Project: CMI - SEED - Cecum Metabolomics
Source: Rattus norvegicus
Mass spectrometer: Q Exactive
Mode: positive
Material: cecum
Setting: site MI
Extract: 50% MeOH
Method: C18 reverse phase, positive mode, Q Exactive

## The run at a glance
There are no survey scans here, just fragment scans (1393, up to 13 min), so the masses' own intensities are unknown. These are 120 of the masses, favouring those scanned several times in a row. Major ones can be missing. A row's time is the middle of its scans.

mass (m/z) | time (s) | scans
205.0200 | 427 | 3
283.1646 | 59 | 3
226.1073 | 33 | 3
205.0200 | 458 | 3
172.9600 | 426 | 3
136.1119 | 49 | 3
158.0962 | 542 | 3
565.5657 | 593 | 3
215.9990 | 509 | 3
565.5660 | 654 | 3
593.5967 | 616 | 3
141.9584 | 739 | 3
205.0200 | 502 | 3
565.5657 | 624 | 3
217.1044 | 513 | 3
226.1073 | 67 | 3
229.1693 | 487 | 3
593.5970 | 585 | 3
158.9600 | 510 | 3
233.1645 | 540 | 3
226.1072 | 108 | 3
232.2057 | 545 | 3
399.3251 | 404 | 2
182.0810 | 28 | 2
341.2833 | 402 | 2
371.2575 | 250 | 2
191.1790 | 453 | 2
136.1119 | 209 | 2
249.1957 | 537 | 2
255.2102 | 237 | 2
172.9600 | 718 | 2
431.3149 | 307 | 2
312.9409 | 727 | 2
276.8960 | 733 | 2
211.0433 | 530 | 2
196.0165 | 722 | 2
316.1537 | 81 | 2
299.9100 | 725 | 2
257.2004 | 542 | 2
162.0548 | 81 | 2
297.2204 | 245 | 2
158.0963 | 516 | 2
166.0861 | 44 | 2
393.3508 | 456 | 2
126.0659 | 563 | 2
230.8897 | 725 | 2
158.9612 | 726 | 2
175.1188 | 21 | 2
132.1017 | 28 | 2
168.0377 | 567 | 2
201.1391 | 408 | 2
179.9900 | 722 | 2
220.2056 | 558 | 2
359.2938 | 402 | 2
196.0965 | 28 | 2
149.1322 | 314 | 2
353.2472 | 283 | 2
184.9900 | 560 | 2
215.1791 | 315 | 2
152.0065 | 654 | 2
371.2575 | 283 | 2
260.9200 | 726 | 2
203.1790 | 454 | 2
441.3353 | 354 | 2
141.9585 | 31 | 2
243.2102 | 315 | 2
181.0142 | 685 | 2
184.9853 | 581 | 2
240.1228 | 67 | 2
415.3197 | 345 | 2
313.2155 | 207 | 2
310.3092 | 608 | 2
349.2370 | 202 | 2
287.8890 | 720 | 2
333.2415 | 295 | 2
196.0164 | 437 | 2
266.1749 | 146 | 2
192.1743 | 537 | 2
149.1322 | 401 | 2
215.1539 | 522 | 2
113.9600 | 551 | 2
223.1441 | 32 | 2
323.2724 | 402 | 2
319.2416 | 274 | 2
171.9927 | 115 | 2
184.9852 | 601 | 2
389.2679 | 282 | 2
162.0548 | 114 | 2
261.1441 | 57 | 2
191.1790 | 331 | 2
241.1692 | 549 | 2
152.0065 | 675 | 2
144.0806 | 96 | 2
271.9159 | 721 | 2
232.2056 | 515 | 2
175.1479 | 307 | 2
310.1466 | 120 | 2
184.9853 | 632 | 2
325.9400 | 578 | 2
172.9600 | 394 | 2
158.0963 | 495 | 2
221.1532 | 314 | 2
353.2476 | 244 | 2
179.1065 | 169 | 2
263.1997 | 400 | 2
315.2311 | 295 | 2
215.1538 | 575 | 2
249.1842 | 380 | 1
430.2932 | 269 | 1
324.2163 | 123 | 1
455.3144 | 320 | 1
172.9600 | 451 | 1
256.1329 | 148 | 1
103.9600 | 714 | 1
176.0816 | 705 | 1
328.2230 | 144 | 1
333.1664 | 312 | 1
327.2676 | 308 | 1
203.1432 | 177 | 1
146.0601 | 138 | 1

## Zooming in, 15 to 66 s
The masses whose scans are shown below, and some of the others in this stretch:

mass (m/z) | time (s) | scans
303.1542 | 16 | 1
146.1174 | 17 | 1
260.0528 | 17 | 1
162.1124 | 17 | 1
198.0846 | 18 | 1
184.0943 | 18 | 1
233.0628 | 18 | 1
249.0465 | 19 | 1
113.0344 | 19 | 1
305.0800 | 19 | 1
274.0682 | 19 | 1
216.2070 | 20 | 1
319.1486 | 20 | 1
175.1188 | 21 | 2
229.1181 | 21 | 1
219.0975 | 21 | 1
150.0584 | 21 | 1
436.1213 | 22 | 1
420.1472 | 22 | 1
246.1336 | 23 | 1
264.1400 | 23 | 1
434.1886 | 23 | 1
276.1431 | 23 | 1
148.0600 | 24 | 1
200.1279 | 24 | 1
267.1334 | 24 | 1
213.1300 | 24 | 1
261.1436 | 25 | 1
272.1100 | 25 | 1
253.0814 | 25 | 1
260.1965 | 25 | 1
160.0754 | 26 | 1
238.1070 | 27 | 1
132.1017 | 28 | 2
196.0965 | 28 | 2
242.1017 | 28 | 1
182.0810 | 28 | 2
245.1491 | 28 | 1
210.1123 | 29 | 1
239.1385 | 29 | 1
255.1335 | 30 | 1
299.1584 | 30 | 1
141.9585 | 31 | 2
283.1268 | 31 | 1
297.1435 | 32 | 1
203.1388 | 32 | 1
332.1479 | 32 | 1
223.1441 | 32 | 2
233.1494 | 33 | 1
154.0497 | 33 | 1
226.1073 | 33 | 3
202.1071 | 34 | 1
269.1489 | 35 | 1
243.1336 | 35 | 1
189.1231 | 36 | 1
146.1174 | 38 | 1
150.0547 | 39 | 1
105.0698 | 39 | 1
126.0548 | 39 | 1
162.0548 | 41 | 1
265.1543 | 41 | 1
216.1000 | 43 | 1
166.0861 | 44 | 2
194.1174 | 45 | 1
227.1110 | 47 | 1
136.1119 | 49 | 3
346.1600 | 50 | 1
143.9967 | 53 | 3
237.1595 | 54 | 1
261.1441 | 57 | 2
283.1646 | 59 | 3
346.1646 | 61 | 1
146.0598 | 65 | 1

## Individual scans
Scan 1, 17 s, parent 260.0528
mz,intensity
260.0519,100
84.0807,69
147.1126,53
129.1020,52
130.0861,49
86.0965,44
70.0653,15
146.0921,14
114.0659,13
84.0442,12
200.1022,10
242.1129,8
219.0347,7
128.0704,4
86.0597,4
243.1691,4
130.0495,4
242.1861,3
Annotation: Tentative composition C11H11NNaO5+. This ion alone may not settle the call.

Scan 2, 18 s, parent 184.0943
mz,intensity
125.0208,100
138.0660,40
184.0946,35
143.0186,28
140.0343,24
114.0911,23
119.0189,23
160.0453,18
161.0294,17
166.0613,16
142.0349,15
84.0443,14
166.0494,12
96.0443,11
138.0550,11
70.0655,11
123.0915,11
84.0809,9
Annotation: Tentatively Carnitine, C[N+](C)(C)CC(O)CC(=O)O (C7H15NO3, [M+Na]+).

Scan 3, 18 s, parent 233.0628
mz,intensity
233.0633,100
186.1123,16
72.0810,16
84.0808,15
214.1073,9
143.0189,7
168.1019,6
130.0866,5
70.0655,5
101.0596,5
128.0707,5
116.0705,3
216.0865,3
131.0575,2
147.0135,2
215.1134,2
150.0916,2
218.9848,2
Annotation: By mass alone: 128.0707 C6H10NO2+, 101.0596 C5H9O2+.

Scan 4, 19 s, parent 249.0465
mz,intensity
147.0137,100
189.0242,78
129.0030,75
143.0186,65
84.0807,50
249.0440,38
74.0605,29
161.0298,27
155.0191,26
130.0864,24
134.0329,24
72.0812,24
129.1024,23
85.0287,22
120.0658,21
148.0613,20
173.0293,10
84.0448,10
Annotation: Unknown.

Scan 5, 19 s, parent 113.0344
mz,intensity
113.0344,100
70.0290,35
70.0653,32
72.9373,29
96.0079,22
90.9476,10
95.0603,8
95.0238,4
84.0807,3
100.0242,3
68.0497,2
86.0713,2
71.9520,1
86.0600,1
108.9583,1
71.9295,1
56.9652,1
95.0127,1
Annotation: Likely Uracil, O=c1cc[nH]c(=O)[nH]1 (C4H4N2O2, [M+H]+).

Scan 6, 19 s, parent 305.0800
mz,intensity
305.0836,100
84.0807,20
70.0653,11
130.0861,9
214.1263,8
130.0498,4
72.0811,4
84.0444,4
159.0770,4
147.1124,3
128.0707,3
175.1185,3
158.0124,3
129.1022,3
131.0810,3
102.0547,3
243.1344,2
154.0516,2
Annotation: By mass alone: 147.1124 C6H15N2O2+, 131.0810 C5H11N2O2+, 130.0861 C6H12NO2+, 130.0498 C5H8NO3+, 129.1022 C6H13N2O+, 128.0707 C6H10NO2+, 102.0547 C4H8NO2+, 84.0807 C5H10N+, 84.0444 C4H6NO+, 72.0811 C4H10N+, 70.0653 C4H8N+. Commonly read as 84.0807 (lysine or pipecolate immonium), 84.0444 (glutamate or glutamine fragment), 70.0653 (proline immonium), though other structures fit. Formula candidates: C11H17N2O6S+, score 0.12.

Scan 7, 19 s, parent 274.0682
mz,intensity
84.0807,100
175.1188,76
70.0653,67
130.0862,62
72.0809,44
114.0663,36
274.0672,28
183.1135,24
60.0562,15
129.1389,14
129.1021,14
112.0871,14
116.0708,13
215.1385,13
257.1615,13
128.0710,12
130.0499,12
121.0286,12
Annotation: By mass alone: 130.0862 C6H12NO2+, 130.0499 C5H8NO3+, 129.1021 C6H13N2O+, 128.0710 C6H10NO2+, 116.0708 C5H10NO2+, 114.0663 C4H8N3O+, 112.0871 C5H10N3+, 84.0807 C5H10N+, 72.0809 C4H10N+, 70.0653 C4H8N+. Commonly read as 84.0807 (lysine or pipecolate immonium), 70.0653 (proline immonium), though other structures fit.

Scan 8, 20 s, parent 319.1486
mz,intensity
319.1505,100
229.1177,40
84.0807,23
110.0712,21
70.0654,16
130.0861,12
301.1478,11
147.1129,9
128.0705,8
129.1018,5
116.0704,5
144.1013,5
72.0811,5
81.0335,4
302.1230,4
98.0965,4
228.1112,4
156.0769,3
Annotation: Precursor loses NH3 to 302.1230, C8H13NO5 to 116.0704. By mass alone: 156.0769 C6H10N3O2+, 147.1129 C6H15N2O2+, 144.1013 C7H14NO2+, 130.0861 C6H12NO2+, 129.1018 C6H13N2O+, 128.0705 C6H10NO2+, 116.0704 C5H10NO2+, 110.0712 C5H8N3+, 98.0965 C6H12N+, 84.0807 C5H10N+, 81.0335 C5H5O+, 72.0811 C4H10N+, 70.0654 C4H8N+. Commonly read as 110.0712 (histidine immonium), 84.0807 (lysine or pipecolate immonium), 70.0654 (proline immonium), though other structures fit.

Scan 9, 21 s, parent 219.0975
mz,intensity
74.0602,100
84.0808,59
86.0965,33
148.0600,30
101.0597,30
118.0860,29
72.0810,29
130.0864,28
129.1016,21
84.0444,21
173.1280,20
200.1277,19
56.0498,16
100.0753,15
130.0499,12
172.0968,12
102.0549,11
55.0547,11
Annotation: Likely formula C8H14N2O5 ([M+H]+, ion C8H15N2O5+). Confidence 0.97. Likely class: Carboxylic acids and derivatives.
Possible structures for C8H14N2O5 [M+H]+ (probability):
- 12% Alanine glutamate, CC(N)C(=O)NC(CCC(=O)O)C(=O)O
- 88% none of these
Assigned peaks:
- 148.0600: C5H10NO4+ (C3H5NO lost)
- 130.0864: C6H12NO2+ (C2H3NO3 lost)
- 130.0499: C5H8NO3+ (C3H7NO2 lost)
- 129.1016: C6H13N2O+ (C2H2O4 lost)
- 118.0860: C5H12NO2+
- 102.0549: C4H8NO2+
- 101.0597: C5H9O2+
- 100.0753: C5H10NO+
- 86.0965: C5H12N+
- 84.0808: C5H10N+
- 84.0444: C4H6NO+
- 74.0602: C3H8NO+
- 72.0810: C4H10N+
- 56.0498: C3H6N+
- 55.0547: C4H7+

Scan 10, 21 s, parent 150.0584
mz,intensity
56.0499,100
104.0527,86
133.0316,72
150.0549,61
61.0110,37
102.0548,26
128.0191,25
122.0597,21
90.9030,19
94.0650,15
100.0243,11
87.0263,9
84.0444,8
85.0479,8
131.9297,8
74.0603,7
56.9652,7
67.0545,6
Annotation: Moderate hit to Methionine, CSCCC(N)C(=O)O; C5H11NO2S as [M+H]+. The formula is firmer than the structure. Compound class: Organic acids and derivatives / Carboxylic acids and derivatives.
Assigned peaks:
- 133.0316: C5H9O2S+ (NH3 lost)
- 104.0527: C4H10NS+ (CH2O2 lost)
- 102.0548: C4H8NO2+ (CH4S lost)
- 87.0263: C4H7S+ (CH5NO2 lost)
- 84.0444: C4H6NO+
- 74.0603: C3H8NO+ (C2H4OS lost)
- 61.0110: C2H5S+ (C3H7NO2 lost)
- 56.0499: C3H6N+ (C2H6O2S lost)

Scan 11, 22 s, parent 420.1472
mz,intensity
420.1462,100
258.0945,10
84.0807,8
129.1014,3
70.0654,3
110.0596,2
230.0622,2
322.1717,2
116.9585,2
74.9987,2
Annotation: Likely formula C15H27NO11 ([M+Na]+, ion C15H27NNaO11+). This scan alone may not settle the call. Confidence 0.78.
Assigned peaks:
- 420.1462: C15H27NNaO11+ (precursor)
- 258.0945: C9H17NNaO6+
- 110.0596: C6H8NO+
- 84.0807: C5H10N+
- 70.0654: C4H8N+

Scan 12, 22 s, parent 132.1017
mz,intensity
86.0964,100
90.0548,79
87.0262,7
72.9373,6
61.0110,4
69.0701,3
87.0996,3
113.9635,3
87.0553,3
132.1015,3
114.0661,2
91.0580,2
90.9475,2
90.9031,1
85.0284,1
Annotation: Tentatively Leucine, CC(C)CC(N)C(=O)O or a related isomer (C6H13NO2, [M+H]+). Confidence 0.55. Likely class: Carboxylic acids and derivatives.
Assigned peaks:
- 132.1015: C6H14NO2+ (precursor)
- 90.0548: C3H8NO2+ (C3H6 lost)
- 86.0964: C5H12N+ (CH2O2 lost)

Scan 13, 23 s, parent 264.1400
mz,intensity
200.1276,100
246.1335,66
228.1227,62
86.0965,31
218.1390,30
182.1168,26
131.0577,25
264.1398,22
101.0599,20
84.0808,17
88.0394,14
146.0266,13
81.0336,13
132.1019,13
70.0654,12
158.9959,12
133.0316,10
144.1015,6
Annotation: By mass alone: 86.0965 C5H12N+, 84.0808 C5H10N+, 81.0336 C5H5O+, 70.0654 C4H8N+. Commonly read as 86.0965 (leucine or isoleucine immonium), 84.0808 (lysine or pipecolate immonium), though other structures fit.

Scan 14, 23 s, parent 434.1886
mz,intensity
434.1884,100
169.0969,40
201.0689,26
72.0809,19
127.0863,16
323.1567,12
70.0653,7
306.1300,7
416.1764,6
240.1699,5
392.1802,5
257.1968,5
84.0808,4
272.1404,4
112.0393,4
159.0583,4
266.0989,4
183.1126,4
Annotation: Likely formula C17H31N5O4S2 ([M+H]+, ion C17H32N5O4S2+). Confidence 0.87. Likely class: Carboxylic acids and derivatives.
Assigned peaks:
- 434.1884: C17H32N5O4S2+ (precursor)
- 416.1764: C17H30N5O3S2+ (H2O lost)
- 323.1567: C12H27N4O2S2+
- 306.1300: C12H24N3O2S2+
- 266.0989: C9H20N3O2S2+
- 257.1968: C12H25N4O2+
- 240.1699: C12H22N3O2+
- 183.1126: C9H15N2O2+
- 169.0969: C8H13N2O2+
- 159.0583: C6H11N2OS+
- 127.0863: C6H11N2O+
- 112.0393: C5H6NO2+
- 84.0808: C5H10N+
- 72.0809: C4H10N+
- 70.0653: C4H8N+

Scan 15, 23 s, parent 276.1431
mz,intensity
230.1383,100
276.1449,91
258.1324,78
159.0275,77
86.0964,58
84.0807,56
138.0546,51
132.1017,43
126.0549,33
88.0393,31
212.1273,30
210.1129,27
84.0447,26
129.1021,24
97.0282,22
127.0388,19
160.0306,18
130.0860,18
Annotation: Tentative composition C12H22NO6+. This scan alone may not settle the call. Confidence 0.78.
Assigned peaks:
- 276.1449: C12H22NO6+ (precursor)
- 258.1324: C12H20NO5+ (H2O lost)
- 230.1383: C11H20NO4+ (CH2O2 lost)
- 212.1273: C11H18NO3+ (CH2O2 + H2O lost)
- 210.1129: C11H16NO3+
- 138.0546: C7H8NO2+
- 132.1017: C6H14NO2+
- 130.0860: C6H12NO2+
- 127.0388: C6H7O3+
- 126.0549: C6H8NO2+
- 97.0282: C5H5O2+
- 88.0393: C3H6NO2+
- 86.0964: C5H12N+
- 84.0807: C5H10N+
- 84.0447: C4H6NO+

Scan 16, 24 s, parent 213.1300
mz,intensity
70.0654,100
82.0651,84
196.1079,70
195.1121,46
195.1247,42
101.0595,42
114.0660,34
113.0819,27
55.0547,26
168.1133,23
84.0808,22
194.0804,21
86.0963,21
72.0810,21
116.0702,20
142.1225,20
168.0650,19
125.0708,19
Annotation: By mass alone: 116.0702 C5H10NO2+, 55.0547 C4H7+.

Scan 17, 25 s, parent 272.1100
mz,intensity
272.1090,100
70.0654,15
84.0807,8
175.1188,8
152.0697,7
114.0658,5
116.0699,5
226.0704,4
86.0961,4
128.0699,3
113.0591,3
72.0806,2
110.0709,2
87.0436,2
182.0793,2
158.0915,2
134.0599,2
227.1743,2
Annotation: Tentative composition C10H19NNaO6+. This ion alone may not settle the call. Confidence 0.89.
Assigned peaks:
- 272.1090: C10H19NNaO6+ (precursor)
- 182.0793: C7H13NNaO3+ (C3H6O3 lost)
- 152.0697: C8H10NO2+
- 134.0599: C8H8NO+
- 128.0699: C6H10NO2+
- 116.0699: C5H10NO2+
- 113.0591: C6H9O2+
- 87.0436: C4H7O2+
- 86.0961: C5H12N+
- 84.0807: C5H10N+
- 72.0806: C4H10N+
- 70.0654: C4H8N+

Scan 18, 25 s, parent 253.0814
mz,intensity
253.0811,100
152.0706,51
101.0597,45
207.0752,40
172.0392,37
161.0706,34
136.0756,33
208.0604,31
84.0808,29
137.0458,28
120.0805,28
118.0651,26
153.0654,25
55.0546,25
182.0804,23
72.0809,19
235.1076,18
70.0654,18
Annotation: The ion is C11H13N2O5+. Confidence 0.94.
Assigned peaks:
- 253.0811: C11H13N2O5+ (precursor)
- 208.0604: C10H10NO4+ (CH3NO lost)
- 207.0752: C10H11N2O3+ (CH2O2 lost)
- 182.0804: C9H12NO3+ (C2HNO2 lost)
- 172.0392: C10H6NO2+
- 161.0706: C9H9N2O+ (C2H4O4 lost)
- 153.0654: C7H9N2O2+
- 152.0706: C8H10NO2+
- 136.0756: C8H10NO+
- 120.0805: C8H10N+
- 118.0651: C8H8N+
- 101.0597: C5H9O2+
- 84.0808: C5H10N+
- 70.0654: C4H8N+
- 55.0546: C4H7+

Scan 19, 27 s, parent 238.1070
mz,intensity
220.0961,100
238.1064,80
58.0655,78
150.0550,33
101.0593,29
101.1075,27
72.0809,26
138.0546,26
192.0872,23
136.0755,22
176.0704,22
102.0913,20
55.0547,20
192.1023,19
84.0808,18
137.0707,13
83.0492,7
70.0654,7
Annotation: Likely formula C12H15NO4 ([M+H]+, ion C12H16NO4+). Confidence 0.90.
Possible structures for C12H15NO4 [M+H]+ (probability):
- 15% 4-(4-carboxybutylamino)benzoic acid, O=C(O)CCCCNc1ccc(C(=O)O)cc1
- 85% none of these
Assigned peaks:
- 238.1064: C12H16NO4+ (precursor)
- 220.0961: C12H14NO3+ (H2O lost)
- 192.1023: C11H14NO2+ (CH2O2 lost)
- 176.0704: C10H10NO2+ (C2H6O2 lost)
- 150.0550: C8H8NO2+ (C4H8O2 lost)
- 138.0546: C7H8NO2+
- 136.0755: C8H10NO+
- 102.0913: C5H12NO+
- 101.0593: C5H9O2+
- 84.0808: C5H10N+
- 83.0492: C5H7O+
- 72.0809: C4H10N+
- 70.0654: C4H8N+
- 58.0655: C3H8N+
- 55.0547: C4H7+

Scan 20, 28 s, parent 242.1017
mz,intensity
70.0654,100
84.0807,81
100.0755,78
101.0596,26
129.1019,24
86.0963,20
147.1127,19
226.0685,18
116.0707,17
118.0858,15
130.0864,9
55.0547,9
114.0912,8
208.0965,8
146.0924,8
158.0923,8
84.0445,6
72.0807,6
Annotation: The ion is C11H16NO5+. Confidence 0.93. Likely class: Carboxylic acids and derivatives.
Possible structures for C11H15NO5 [M+H]+ (probability):
- 9% O=C(O)CC=CCC(=O)N1CCCC1C(=O)O (in silico)
- 6% 2-[[(2E,4E)-hexa-2,4-dienoyl]amino]pentanedioic acid, CC=CC=CC(=O)NC(CCC(=O)O)C(=O)O
- 85% none of these
Assigned peaks:
- 130.0864: C6H12NO2+
- 118.0858: C5H12NO2+
- 116.0707: C5H10NO2+
- 114.0912: C6H12NO+
- 101.0596: C5H9O2+
- 100.0755: C5H10NO+
- 86.0963: C5H12N+
- 84.0807: C5H10N+
- 84.0445: C4H6NO+
- 72.0807: C4H10N+
- 70.0654: C4H8N+
- 55.0547: C4H7+

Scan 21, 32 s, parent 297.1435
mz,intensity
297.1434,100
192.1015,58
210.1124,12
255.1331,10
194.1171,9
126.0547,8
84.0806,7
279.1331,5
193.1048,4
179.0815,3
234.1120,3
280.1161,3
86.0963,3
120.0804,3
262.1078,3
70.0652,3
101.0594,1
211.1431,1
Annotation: Likely formula C14H20N2O5 ([M+H]+, ion C14H21N2O5+). Confidence 0.85. Likely class: Carboxylic acids and derivatives.
Possible structures for C14H20N2O5 [M+H]+ (probability):
- 10% CC(=O)NC(CCCCn1cc(O)c(=O)cc1C)C(=O)O (in silico)
- 5% CC(=O)NC(CCCCn1ccc(=O)c(O)c1C)C(=O)O (in silico)
- 3% CC(=O)NC(CCCCNCC(=O)c1ccco1)C(=O)O (in silico)
- 82% none of these
Assigned peaks:
- 297.1434: C14H21N2O5+ (precursor)
- 279.1331: C14H19N2O4+ (H2O lost)
- 262.1078: C14H16NO4+ (H2O + NH3 lost)
- 255.1331: C12H19N2O4+ (C2H2O lost)
- 234.1120: C13H16NO3+ (CH5NO2 lost)
- 210.1124: C11H16NO3+ (C3H5NO2 lost)
- 194.1171: C11H16NO2+
- 192.1015: C11H14NO2+
- 179.0815: C9H11N2O2+
- 126.0547: C6H8NO2+
- 120.0804: C8H10N+
- 86.0963: C5H12N+
- 84.0806: C5H10N+
- 70.0652: C4H8N+

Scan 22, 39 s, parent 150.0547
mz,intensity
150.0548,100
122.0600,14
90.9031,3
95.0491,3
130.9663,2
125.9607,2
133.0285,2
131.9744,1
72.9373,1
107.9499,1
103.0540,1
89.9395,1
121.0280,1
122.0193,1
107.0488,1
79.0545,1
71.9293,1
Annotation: The ion is C8H8NO2+. Confidence 1.00.
Assigned peaks:
- 150.0548: C8H8NO2+ (precursor)
- 133.0285: C8H5O2+ (NH3 lost)
- 122.0600: C7H8NO+ (CO lost)
- 121.0280: C7H5O2+ (CH3N lost)
- 107.0488: C7H7O+ (HNCO lost)
- 95.0491: C6H7O+ (C2HNO lost)
- 79.0545: C6H7+ (C2HNO2 lost)

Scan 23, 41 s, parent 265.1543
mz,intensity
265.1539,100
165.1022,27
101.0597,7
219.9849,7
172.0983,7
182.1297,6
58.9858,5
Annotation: The ion is C14H21N2O3+. Confidence 0.98.
Assigned peaks:
- 265.1539: C14H21N2O3+ (precursor)
- 172.0983: C11H12N2+•
- 165.1022: C9H13N2O+
- 101.0597: C5H9O2+

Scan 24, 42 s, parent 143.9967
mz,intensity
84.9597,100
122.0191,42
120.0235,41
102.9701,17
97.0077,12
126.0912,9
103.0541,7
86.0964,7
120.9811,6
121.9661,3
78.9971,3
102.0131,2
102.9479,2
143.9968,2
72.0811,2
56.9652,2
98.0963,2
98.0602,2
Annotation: Reads as inorganic or metal-containing ion. This scan alone may not settle the call. Confidence 0.78.

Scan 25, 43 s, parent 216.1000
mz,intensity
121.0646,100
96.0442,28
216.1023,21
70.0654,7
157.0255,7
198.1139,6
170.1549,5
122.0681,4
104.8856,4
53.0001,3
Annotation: Likely formula C13H13NO2 ([M+H]+, ion C13H14NO2+). Confidence 0.85.
Assigned peaks:
- 216.1023: C13H14NO2+ (precursor)
- 121.0646: C8H9O+ (C5H5NO lost)
- 96.0442: C5H6NO+
- 70.0654: C4H8N+

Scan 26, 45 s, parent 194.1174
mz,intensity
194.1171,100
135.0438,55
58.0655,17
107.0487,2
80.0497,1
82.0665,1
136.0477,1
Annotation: Tentatively (4-carboxyphenyl)methyl-trimethylazanium, C[N+](C)(C)Cc1ccc(C(=O)O)cc1 (C11H16NO2, [M]+). Confidence 0.58.
Possible structures for C11H16NO2 [M]+ (probability):
- 58% (4-carboxyphenyl)methyl-trimethylazanium, C[N+](C)(C)Cc1ccc(C(=O)O)cc1
- 6% (3-carboxyphenyl)methyl-trimethylazanium, C[N+](C)(C)Cc1cccc(C(=O)O)c1
- 36% none of these
Assigned peaks:
- 194.1171: C11H16NO2+ (precursor)
- 135.0438: C8H7O2+ (C3H9N lost)
- 58.0655: C3H8N+

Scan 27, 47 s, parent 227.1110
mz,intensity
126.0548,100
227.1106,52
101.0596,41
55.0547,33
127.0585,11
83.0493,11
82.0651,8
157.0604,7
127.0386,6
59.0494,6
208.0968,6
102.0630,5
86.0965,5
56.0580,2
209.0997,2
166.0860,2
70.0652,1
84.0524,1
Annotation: Likely formula C11H15NO4 ([M+H]+, ion C11H16NO4+). The selected precursor is its M+1 isotope peak. Confidence 0.88.

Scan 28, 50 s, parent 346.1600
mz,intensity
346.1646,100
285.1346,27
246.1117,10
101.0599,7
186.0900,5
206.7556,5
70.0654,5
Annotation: By mass alone: 101.0599 C5H9O2+, 70.0654 C4H8N+. Commonly read as 70.0654 (proline immonium), though other structures fit.

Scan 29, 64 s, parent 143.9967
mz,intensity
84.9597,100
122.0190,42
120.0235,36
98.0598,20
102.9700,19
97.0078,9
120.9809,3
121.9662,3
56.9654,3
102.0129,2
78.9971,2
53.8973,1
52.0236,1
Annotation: Reads as inorganic or metal-containing ion. This scan alone may not settle the call. Confidence 0.78.

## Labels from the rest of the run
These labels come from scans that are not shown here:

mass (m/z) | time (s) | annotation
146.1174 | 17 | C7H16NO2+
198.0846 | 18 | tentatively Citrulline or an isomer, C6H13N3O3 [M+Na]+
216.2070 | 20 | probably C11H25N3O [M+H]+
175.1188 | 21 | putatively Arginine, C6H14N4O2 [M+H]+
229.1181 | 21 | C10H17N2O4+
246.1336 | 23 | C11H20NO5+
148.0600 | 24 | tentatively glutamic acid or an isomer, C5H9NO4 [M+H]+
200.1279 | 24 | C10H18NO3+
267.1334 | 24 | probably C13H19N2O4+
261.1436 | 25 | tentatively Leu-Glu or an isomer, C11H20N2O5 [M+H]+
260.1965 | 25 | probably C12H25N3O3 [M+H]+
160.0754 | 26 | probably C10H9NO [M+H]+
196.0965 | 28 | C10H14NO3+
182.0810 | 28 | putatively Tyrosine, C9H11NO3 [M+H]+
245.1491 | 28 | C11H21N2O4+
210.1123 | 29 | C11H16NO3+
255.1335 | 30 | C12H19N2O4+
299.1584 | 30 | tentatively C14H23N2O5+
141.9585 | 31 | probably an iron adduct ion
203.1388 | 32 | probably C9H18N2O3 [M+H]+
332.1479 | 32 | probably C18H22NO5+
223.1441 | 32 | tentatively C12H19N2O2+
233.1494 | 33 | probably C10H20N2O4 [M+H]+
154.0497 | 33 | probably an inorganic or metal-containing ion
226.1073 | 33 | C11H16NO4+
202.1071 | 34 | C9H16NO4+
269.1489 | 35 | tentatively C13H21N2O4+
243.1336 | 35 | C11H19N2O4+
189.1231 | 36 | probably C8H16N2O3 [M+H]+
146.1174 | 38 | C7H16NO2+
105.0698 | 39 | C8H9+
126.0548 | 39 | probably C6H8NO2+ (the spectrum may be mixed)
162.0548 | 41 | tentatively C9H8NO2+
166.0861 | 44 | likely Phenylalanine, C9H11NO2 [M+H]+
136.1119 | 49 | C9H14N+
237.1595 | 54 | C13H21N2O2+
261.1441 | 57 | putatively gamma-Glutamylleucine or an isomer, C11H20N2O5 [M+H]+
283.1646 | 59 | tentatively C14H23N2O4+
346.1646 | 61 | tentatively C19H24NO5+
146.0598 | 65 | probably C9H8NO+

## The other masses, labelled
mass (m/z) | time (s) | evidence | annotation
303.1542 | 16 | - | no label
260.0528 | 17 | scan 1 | tentatively C11H11NNaO5+
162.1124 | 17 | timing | probably [M+H]+ of the molecule that gives 184.0943 (tentatively Carnitine)
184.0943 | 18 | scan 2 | tentatively Carnitine, C7H15NO3 [M+Na]+
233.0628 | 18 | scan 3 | no label
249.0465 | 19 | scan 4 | no label
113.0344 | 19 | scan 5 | likely Uracil, C4H4N2O2 [M+H]+
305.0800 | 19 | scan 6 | no label
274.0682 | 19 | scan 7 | no label
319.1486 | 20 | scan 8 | no label
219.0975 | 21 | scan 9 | probably C8H14N2O5 [M+H]+
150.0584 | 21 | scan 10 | tentatively Methionine or an isomer, C5H11NO2S [M+H]+
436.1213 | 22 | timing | probably [M+K]+ of the molecule that gives 420.1472 (C15H27NO11)
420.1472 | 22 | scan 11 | probably C15H27NO11 [M+Na]+
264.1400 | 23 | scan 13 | no label
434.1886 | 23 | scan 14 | probably C17H31N5O4S2 [M+H]+
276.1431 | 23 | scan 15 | tentatively C12H22NO6+
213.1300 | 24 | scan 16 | no label
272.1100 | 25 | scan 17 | tentatively C10H19NNaO6+
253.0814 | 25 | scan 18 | C11H13N2O5+
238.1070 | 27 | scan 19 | probably C12H15NO4 [M+H]+
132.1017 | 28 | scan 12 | tentatively Leucine or an isomer, C6H13NO2 [M+H]+
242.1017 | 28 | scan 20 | C11H16NO5+
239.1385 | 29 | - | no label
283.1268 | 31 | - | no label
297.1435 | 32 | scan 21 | probably C14H20N2O5 [M+H]+
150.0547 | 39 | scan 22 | C8H8NO2+
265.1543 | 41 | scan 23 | C14H21N2O3+
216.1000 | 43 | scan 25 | probably C13H13NO2 [M+H]+
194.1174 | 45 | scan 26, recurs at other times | tentatively (4-carboxyphenyl)methyl-trimethylazanium, C11H16NO2 [M]+, usually a lab contaminant (perhaps background, or a peak's tail)
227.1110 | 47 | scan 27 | perhaps an isotope peak of C11H16NO4+
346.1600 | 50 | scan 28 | no label
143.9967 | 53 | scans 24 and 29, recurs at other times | probably an inorganic or metal-containing ion (perhaps background, or a peak's tail)

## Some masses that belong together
- At 18 s, 2 masses probably come from one molecule, tentatively Carnitine (C7H15NO3): 184.0943 [M+Na]+ and 162.1124 [M+H]+.
- At 22 s, 2 masses probably come from one molecule, C15H27NO11: 420.1472 [M+Na]+ and 436.1213 [M+K]+.